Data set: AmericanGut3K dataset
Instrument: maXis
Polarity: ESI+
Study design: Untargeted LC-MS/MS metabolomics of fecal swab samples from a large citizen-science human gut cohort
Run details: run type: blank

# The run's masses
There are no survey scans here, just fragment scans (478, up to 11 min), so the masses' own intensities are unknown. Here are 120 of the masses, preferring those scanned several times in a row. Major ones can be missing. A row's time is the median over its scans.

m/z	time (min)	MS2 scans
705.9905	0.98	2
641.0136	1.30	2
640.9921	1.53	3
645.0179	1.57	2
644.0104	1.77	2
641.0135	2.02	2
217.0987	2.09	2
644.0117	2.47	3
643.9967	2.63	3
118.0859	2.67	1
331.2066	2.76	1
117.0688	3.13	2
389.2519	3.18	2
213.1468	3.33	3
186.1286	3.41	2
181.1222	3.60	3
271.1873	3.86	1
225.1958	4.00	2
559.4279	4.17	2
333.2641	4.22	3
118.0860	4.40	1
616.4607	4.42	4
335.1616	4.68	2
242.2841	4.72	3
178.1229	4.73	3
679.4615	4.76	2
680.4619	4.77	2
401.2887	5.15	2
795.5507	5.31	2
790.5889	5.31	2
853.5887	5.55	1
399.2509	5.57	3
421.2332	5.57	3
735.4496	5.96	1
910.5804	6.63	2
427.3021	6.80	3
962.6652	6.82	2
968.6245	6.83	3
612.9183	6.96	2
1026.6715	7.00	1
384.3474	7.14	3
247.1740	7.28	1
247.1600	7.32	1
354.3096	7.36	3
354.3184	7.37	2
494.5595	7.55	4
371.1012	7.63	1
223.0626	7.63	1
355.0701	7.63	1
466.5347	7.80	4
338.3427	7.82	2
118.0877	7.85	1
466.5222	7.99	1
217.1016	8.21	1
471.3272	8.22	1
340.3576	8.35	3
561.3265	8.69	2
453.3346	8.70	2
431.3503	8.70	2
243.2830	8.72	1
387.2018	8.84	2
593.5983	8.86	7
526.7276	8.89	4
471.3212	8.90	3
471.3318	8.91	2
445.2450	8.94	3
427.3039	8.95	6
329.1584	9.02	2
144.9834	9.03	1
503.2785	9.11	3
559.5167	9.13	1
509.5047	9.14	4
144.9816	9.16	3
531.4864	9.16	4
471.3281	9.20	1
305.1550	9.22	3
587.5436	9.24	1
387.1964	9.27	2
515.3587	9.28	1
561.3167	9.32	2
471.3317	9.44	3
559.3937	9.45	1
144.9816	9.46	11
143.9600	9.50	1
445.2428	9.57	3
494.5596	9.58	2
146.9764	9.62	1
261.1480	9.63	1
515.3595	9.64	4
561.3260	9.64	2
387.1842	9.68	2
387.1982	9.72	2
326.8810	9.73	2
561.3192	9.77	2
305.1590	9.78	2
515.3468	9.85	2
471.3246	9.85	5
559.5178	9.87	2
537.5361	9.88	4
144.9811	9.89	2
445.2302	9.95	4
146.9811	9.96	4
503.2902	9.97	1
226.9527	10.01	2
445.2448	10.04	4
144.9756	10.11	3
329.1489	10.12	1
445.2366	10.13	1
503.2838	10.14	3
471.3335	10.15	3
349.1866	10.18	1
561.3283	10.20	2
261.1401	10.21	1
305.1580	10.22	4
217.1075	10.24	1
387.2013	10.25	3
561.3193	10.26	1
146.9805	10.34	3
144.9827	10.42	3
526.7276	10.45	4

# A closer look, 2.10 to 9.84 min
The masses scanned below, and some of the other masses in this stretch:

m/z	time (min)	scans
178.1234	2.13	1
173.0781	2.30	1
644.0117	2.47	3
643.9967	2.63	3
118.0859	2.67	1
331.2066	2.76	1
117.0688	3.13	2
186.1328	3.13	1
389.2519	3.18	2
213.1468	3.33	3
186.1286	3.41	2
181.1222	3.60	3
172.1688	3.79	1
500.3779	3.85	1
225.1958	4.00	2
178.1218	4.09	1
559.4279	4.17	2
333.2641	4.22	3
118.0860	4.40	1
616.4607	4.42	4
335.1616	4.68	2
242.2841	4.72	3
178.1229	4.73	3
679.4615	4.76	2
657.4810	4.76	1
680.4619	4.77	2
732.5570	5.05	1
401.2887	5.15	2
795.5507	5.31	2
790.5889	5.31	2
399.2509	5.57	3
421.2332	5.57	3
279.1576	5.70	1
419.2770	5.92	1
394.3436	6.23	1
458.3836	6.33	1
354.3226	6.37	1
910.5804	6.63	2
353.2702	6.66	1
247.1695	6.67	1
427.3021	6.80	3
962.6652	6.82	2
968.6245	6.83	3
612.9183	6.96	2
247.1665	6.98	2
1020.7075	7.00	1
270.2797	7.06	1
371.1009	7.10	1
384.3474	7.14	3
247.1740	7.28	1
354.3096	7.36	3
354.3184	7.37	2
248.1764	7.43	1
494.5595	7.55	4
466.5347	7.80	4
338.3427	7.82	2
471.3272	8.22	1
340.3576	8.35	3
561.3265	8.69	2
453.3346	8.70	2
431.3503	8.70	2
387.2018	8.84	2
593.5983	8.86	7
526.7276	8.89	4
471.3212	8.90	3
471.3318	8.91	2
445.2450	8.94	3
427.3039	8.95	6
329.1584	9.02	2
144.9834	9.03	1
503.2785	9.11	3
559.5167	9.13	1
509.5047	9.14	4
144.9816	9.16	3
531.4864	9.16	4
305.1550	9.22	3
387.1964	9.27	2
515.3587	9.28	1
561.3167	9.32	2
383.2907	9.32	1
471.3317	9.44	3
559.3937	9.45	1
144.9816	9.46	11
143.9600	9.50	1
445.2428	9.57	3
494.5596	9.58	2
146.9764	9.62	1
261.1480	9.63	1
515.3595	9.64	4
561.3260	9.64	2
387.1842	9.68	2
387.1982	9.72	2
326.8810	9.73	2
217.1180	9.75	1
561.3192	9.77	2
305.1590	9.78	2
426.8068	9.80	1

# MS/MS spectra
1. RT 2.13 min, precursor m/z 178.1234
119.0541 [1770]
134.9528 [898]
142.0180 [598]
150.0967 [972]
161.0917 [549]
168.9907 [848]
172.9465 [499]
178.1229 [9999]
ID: Ion formula probably C11H16NO+. This scan alone may not settle the call.

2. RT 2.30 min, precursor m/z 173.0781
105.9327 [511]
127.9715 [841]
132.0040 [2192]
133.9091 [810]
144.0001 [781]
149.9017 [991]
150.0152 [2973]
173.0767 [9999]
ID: Ion formula probably C6H14NaO4+.

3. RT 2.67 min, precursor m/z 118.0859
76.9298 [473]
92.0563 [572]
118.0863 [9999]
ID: Composition C5H12NO2+; not identified further. This scan alone may not settle the call.

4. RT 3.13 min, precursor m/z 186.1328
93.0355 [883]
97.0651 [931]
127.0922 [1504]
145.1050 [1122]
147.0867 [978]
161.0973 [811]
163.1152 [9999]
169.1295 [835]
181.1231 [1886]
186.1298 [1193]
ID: No confident formula. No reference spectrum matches.

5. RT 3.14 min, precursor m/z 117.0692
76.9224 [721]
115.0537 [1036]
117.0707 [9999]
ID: Ion formula probably C9H9+. This scan alone may not settle the call.

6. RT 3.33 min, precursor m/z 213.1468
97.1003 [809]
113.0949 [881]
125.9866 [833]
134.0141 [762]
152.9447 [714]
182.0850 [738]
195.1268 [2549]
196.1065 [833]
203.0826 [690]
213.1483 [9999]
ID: Ion formula probably C12H21O3+. This scan alone may not settle the call.

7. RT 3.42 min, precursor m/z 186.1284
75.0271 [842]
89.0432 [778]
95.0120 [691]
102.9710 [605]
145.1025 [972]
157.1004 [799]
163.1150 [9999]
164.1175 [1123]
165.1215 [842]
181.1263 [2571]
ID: Small ions: 157.1004 C12H13+. No confident formula. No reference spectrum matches.

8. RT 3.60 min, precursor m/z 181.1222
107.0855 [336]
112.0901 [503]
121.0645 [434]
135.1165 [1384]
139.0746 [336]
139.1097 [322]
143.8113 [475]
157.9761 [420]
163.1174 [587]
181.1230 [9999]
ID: Ion C11H17O2+, likely [M+H]+ of C11H16O2; structure open.

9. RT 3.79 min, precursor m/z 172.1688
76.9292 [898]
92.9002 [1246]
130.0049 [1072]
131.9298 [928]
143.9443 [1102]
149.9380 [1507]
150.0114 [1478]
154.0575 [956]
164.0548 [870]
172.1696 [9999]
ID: Ion formula probably C10H22NO+. This scan alone may not settle the call.

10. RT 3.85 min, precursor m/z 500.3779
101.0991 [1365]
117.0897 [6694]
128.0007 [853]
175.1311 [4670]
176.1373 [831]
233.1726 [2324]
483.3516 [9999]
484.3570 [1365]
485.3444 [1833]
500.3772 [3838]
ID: Ion formula probably C24H54NO9+. This scan alone may not settle the call.

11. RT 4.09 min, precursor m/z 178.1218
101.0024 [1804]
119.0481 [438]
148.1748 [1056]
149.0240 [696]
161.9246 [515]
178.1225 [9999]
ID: Composition C11H16NO+; not identified further. This scan alone may not settle the call.

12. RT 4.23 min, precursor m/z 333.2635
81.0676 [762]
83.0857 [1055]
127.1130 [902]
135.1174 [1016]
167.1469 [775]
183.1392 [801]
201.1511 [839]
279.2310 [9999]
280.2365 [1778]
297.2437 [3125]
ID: Ion C18H37O5+, likely [M+H]+ of C18H36O5; structure open. This scan alone may not settle the call. Estimated probability 0.75.
Fragment ions: 83.0857 C6H11+; 135.1174 C10H15+; 279.2310 C18H31O2+ loss of 3 H2O; 297.2437 C18H33O3+ loss of 2 H2O

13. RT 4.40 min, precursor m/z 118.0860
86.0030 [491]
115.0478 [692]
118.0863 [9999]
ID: Ion formula probably C5H12NO2+. This scan alone may not settle the call.

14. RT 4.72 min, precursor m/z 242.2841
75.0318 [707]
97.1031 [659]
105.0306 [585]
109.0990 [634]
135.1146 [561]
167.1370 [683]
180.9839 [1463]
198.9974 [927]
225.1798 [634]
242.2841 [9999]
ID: Composition C16H36N+; not identified further.

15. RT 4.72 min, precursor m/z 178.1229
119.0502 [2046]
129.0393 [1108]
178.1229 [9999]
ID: Composition C11H16NO+; not identified further. This scan alone may not settle the call.

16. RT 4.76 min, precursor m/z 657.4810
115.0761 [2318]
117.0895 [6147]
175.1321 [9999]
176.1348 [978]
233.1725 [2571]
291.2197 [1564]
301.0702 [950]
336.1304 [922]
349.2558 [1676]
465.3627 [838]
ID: Tentatively PPG (11), CC(O)COC(C)COC(C)COC(C)COC(C)COC(C)COC(C)COC(C)COC(C)COC(C)COC(C)CO or a related isomer (C33H68O12, [M+H]+). This spectrum alone may not be enough to confirm it. Estimated probability 0.51.
Structure candidates for C33H68O12 [M+H]+, most likely first: PPG (11), CC(O)COC(C)COC(C)COC(C)COC(C)COC(C)COC(C)COC(C)COC(C)COC(C)COC(C)CO: 0.45; none of these: 0.55
Fragment ions: 115.0761 C6H11O2+; 175.1321 C9H19O3+; 349.2558 C18H37O6+

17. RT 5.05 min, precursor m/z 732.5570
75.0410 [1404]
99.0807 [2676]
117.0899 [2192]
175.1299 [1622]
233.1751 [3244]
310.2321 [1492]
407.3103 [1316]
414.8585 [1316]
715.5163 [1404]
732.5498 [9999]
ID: Small ions: 99.0807 C6H11O+. No confident formula. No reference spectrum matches.

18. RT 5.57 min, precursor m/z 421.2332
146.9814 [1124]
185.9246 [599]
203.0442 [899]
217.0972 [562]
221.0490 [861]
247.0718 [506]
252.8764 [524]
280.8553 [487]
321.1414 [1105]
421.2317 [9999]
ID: Tri(butoxyethyl)phosphate, CCCCOCCOP(=O)(OCCOCCCC)OCCOCCCC or a close isomer (C18H39O7P, [M+Na]+).

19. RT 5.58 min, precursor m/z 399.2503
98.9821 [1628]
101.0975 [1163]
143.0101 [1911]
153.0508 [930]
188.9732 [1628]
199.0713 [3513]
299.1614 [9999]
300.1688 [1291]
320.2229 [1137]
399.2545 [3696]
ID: Elutes with scan 18, and together they fit one molecule, C18H39O7P, as [M+Na]+ there and [M+H]+ here. [M+H]+ of C18H39O7P; probably Tri(butoxyethyl)phosphate, CCCCOCCOP(=O)(OCCOCCCC)OCCOCCCC or a near isomer. Estimated probability 0.90.
Structure candidates for C18H39O7P [M+H]+, most likely first: Tri(butoxyethyl)phosphate, CCCCOCCOP(=O)(OCCOCCCC)OCCOCCCC: 0.55; tris[1-(2-methylpropoxy)ethyl] phosphate, CC(C)COC(C)OP(=O)(OC(C)OCC(C)C)OC(C)OCC(C)C: 0.17; none of these: 0.28
Fragment ions: 143.0101 C2H8O5P+; 199.0713 C6H16O5P+; 299.1614 C12H28O6P+; 399.2545 precursor

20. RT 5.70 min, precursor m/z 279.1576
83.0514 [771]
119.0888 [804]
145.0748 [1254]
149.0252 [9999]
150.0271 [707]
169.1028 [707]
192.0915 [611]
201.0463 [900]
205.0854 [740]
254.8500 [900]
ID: Tentatively Dibutyl phthalate, CCCCOC(=O)c1ccccc1C(=O)OCCCC or a related isomer (C16H22O4, [M+H]+). Some main peaks are unassigned, so the spectrum may be mixed.

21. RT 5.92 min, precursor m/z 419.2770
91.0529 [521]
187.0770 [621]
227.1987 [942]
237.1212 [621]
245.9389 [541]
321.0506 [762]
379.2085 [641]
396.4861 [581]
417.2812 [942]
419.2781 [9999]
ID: Ion formula probably C25H39O5+. This scan alone may not settle the call.

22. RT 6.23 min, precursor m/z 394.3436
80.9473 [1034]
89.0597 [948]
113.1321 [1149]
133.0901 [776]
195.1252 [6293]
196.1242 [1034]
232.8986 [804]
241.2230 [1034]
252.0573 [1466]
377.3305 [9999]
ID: Small ions: 113.1321 C8H17+, 89.0597 C4H9O2+. No confident formula. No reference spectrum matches.

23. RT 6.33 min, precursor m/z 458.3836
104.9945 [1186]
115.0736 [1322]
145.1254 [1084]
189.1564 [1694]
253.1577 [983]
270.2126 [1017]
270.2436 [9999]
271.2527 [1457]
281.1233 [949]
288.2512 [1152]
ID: Ion formula probably C26H52NO5+. Estimated probability 0.81.
Fragment ions: 270.2436 C16H32NO2+; 288.2512 C16H34NO3+

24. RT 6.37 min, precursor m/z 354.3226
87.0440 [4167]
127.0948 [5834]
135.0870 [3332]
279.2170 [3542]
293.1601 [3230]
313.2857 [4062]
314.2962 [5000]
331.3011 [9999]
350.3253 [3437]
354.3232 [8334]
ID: Small ions: 87.0440 C4H7O2+. No confident formula. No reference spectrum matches.

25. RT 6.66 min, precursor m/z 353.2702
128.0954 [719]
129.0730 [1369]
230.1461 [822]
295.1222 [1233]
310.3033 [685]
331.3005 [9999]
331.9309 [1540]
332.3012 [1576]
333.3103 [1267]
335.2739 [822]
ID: Ion formula probably C21H37O4+. This scan alone may not settle the call. Some main peaks are unassigned, so the spectrum may be mixed.

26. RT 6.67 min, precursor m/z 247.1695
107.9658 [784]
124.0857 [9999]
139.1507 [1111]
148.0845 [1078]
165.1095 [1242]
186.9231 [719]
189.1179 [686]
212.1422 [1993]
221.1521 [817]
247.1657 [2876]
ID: Ion formula probably C16H23O2+. This spectrum alone may not be enough to confirm it. Some main peaks are unassigned, so the spectrum may be mixed.

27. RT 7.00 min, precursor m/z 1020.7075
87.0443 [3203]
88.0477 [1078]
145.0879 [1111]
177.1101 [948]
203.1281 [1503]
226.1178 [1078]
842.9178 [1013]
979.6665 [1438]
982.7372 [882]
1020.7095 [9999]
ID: Small ions: 87.0443 C4H7O2+. No confident formula. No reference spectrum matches.

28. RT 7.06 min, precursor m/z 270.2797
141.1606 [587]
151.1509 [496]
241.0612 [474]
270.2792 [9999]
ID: Ion formula probably C17H36NO+.

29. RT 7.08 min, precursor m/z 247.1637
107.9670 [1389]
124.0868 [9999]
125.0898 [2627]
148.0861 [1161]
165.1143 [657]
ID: Ion formula probably C12H19N6+. Estimated probability 0.85.
Fragment ions: 124.0868 C6H10N3+; 148.0861 C8H10N3+ loss of C4H9N3

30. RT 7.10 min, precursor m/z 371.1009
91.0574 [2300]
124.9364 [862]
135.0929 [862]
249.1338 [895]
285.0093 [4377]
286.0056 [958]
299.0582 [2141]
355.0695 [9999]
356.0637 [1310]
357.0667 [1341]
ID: Likely siloxane background ion. Estimated probability 0.95.

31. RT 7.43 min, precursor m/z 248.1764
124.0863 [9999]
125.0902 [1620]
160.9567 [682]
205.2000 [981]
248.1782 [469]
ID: Ion formula probably C14H22N3O+. Estimated probability 0.60.
Fragment ions: 124.0863 C6H10N3+

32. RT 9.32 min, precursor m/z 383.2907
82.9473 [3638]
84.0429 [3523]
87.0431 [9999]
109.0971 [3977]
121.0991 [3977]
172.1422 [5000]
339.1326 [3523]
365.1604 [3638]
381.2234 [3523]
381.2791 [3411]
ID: Small ions: 87.0431 C4H7O2+. No confident formula. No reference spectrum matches.

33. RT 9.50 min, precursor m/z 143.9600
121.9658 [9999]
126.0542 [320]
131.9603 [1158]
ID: Likely inorganic or metal-containing ion. Estimated probability 0.80.

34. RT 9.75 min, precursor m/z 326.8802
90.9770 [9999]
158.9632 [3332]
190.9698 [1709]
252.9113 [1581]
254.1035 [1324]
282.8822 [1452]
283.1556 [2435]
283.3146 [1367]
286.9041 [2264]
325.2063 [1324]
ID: Likely inorganic or metal-containing ion. This scan alone may not settle the call. Estimated probability 0.76.

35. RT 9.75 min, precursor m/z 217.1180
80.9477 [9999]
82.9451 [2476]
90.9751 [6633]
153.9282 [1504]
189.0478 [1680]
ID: Ion formula probably C9H17N2O4+.

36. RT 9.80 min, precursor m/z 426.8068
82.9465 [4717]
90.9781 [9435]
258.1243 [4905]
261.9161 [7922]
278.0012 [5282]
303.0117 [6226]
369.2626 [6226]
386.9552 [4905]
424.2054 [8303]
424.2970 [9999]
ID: Ion formula probably C9H6Cl6NaO3S+.

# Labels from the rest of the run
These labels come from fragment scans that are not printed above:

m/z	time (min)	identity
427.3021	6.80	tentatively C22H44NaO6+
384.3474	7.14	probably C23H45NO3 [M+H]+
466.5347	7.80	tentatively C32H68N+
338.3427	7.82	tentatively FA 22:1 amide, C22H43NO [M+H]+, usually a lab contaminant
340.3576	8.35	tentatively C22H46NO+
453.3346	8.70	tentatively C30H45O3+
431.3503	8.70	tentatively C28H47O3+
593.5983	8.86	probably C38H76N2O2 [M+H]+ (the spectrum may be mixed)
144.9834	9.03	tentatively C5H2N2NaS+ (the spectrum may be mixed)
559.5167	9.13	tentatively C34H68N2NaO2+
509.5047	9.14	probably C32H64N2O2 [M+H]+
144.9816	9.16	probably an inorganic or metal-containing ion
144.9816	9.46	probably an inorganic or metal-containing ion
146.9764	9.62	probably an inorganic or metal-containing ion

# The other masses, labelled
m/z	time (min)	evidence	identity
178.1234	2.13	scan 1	tentatively C11H16NO+
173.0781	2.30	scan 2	tentatively C6H14NaO4+
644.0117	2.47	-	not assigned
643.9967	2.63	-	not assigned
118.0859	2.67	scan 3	probably C5H12NO2+
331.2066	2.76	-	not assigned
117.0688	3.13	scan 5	tentatively C9H9+
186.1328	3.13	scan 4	not assigned
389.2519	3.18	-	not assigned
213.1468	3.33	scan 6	tentatively C12H21O3+
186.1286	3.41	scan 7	not assigned
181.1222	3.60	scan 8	probably C11H16O2 [M+H]+
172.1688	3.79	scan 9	tentatively C10H22NO+
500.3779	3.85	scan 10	tentatively C24H54NO9+
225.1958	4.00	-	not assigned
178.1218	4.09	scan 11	probably C11H16NO+
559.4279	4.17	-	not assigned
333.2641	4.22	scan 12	probably C18H36O5 [M+H]+
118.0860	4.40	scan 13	tentatively C5H12NO2+
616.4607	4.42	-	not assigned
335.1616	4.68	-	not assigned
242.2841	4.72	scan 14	probably C16H36N+
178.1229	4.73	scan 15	probably C11H16NO+
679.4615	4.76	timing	probably [M+Na]+ of the molecule that gives 657.4810 (tentatively PPG (11) or an isomer), usually a lab contaminant
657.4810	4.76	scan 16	tentatively PPG (11) or an isomer, C33H68O12 [M+H]+, usually a lab contaminant
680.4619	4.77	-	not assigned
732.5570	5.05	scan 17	not assigned
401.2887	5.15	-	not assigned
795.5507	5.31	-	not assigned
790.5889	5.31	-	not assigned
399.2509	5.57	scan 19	likely Tri(butoxyethyl)phosphate or an isomer, C18H39O7P [M+H]+, usually a lab contaminant
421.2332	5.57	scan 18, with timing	probably [M+Na]+ of the molecule that gives 399.2509 (likely Tri(butoxyethyl)phosphate or an isomer), usually a lab contaminant
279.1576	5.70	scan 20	tentatively Dibutyl phthalate or an isomer, C16H22O4 [M+H]+ (the spectrum may be mixed), usually a lab contaminant
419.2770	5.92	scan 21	tentatively C25H39O5+
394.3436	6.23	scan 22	not assigned
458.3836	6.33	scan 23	tentatively C26H52NO5+
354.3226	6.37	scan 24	not assigned
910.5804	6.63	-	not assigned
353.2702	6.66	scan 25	tentatively C21H37O4+ (the spectrum may be mixed)
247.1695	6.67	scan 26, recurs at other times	tentatively C16H23O2+ (the spectrum may be mixed) (perhaps background, or a peak's tail)
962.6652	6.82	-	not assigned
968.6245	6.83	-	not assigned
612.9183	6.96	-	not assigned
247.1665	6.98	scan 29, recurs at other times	tentatively C12H19N6+ (perhaps background, or a peak's tail)
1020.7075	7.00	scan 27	not assigned
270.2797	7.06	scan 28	tentatively C17H36NO+
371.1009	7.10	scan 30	probably a siloxane background ion
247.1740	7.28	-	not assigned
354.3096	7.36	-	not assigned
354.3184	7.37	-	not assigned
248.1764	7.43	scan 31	tentatively C14H22N3O+
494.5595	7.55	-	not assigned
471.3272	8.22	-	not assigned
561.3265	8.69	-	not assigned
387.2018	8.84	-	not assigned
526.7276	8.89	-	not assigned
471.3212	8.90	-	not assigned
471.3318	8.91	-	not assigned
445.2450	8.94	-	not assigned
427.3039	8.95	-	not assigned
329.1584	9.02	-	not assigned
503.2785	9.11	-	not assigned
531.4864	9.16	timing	probably [M+Na]+ of the molecule that gives 509.5047 (C32H64N2O2)
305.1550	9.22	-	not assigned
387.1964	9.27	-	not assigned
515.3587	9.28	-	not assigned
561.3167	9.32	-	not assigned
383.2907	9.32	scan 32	not assigned
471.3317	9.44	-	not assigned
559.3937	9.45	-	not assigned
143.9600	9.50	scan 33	probably an inorganic or metal-containing ion
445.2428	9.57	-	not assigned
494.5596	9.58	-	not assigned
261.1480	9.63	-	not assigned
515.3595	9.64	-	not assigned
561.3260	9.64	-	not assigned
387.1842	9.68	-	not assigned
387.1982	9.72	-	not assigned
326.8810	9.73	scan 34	probably an inorganic or metal-containing ion
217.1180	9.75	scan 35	tentatively C9H17N2O4+
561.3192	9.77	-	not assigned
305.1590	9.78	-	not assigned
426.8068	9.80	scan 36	tentatively C9H6Cl6NaO3S+

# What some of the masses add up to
- At 4.76 min, 2 masses probably come from one molecule, tentatively PPG (11) or an isomer (C33H68O12), usually a lab contaminant: 657.4810 [M+H]+ and 679.4615 [M+Na]+.
- At 5.57 min, 2 masses probably come from one molecule, likely Tri(butoxyethyl)phosphate or an isomer (C18H39O7P), usually a lab contaminant: 399.2509 [M+H]+ and 421.2332 [M+Na]+.
- At 9.14 min, 2 masses probably come from one molecule, C32H64N2O2: 509.5047 [M+H]+ and 531.4864 [M+Na]+.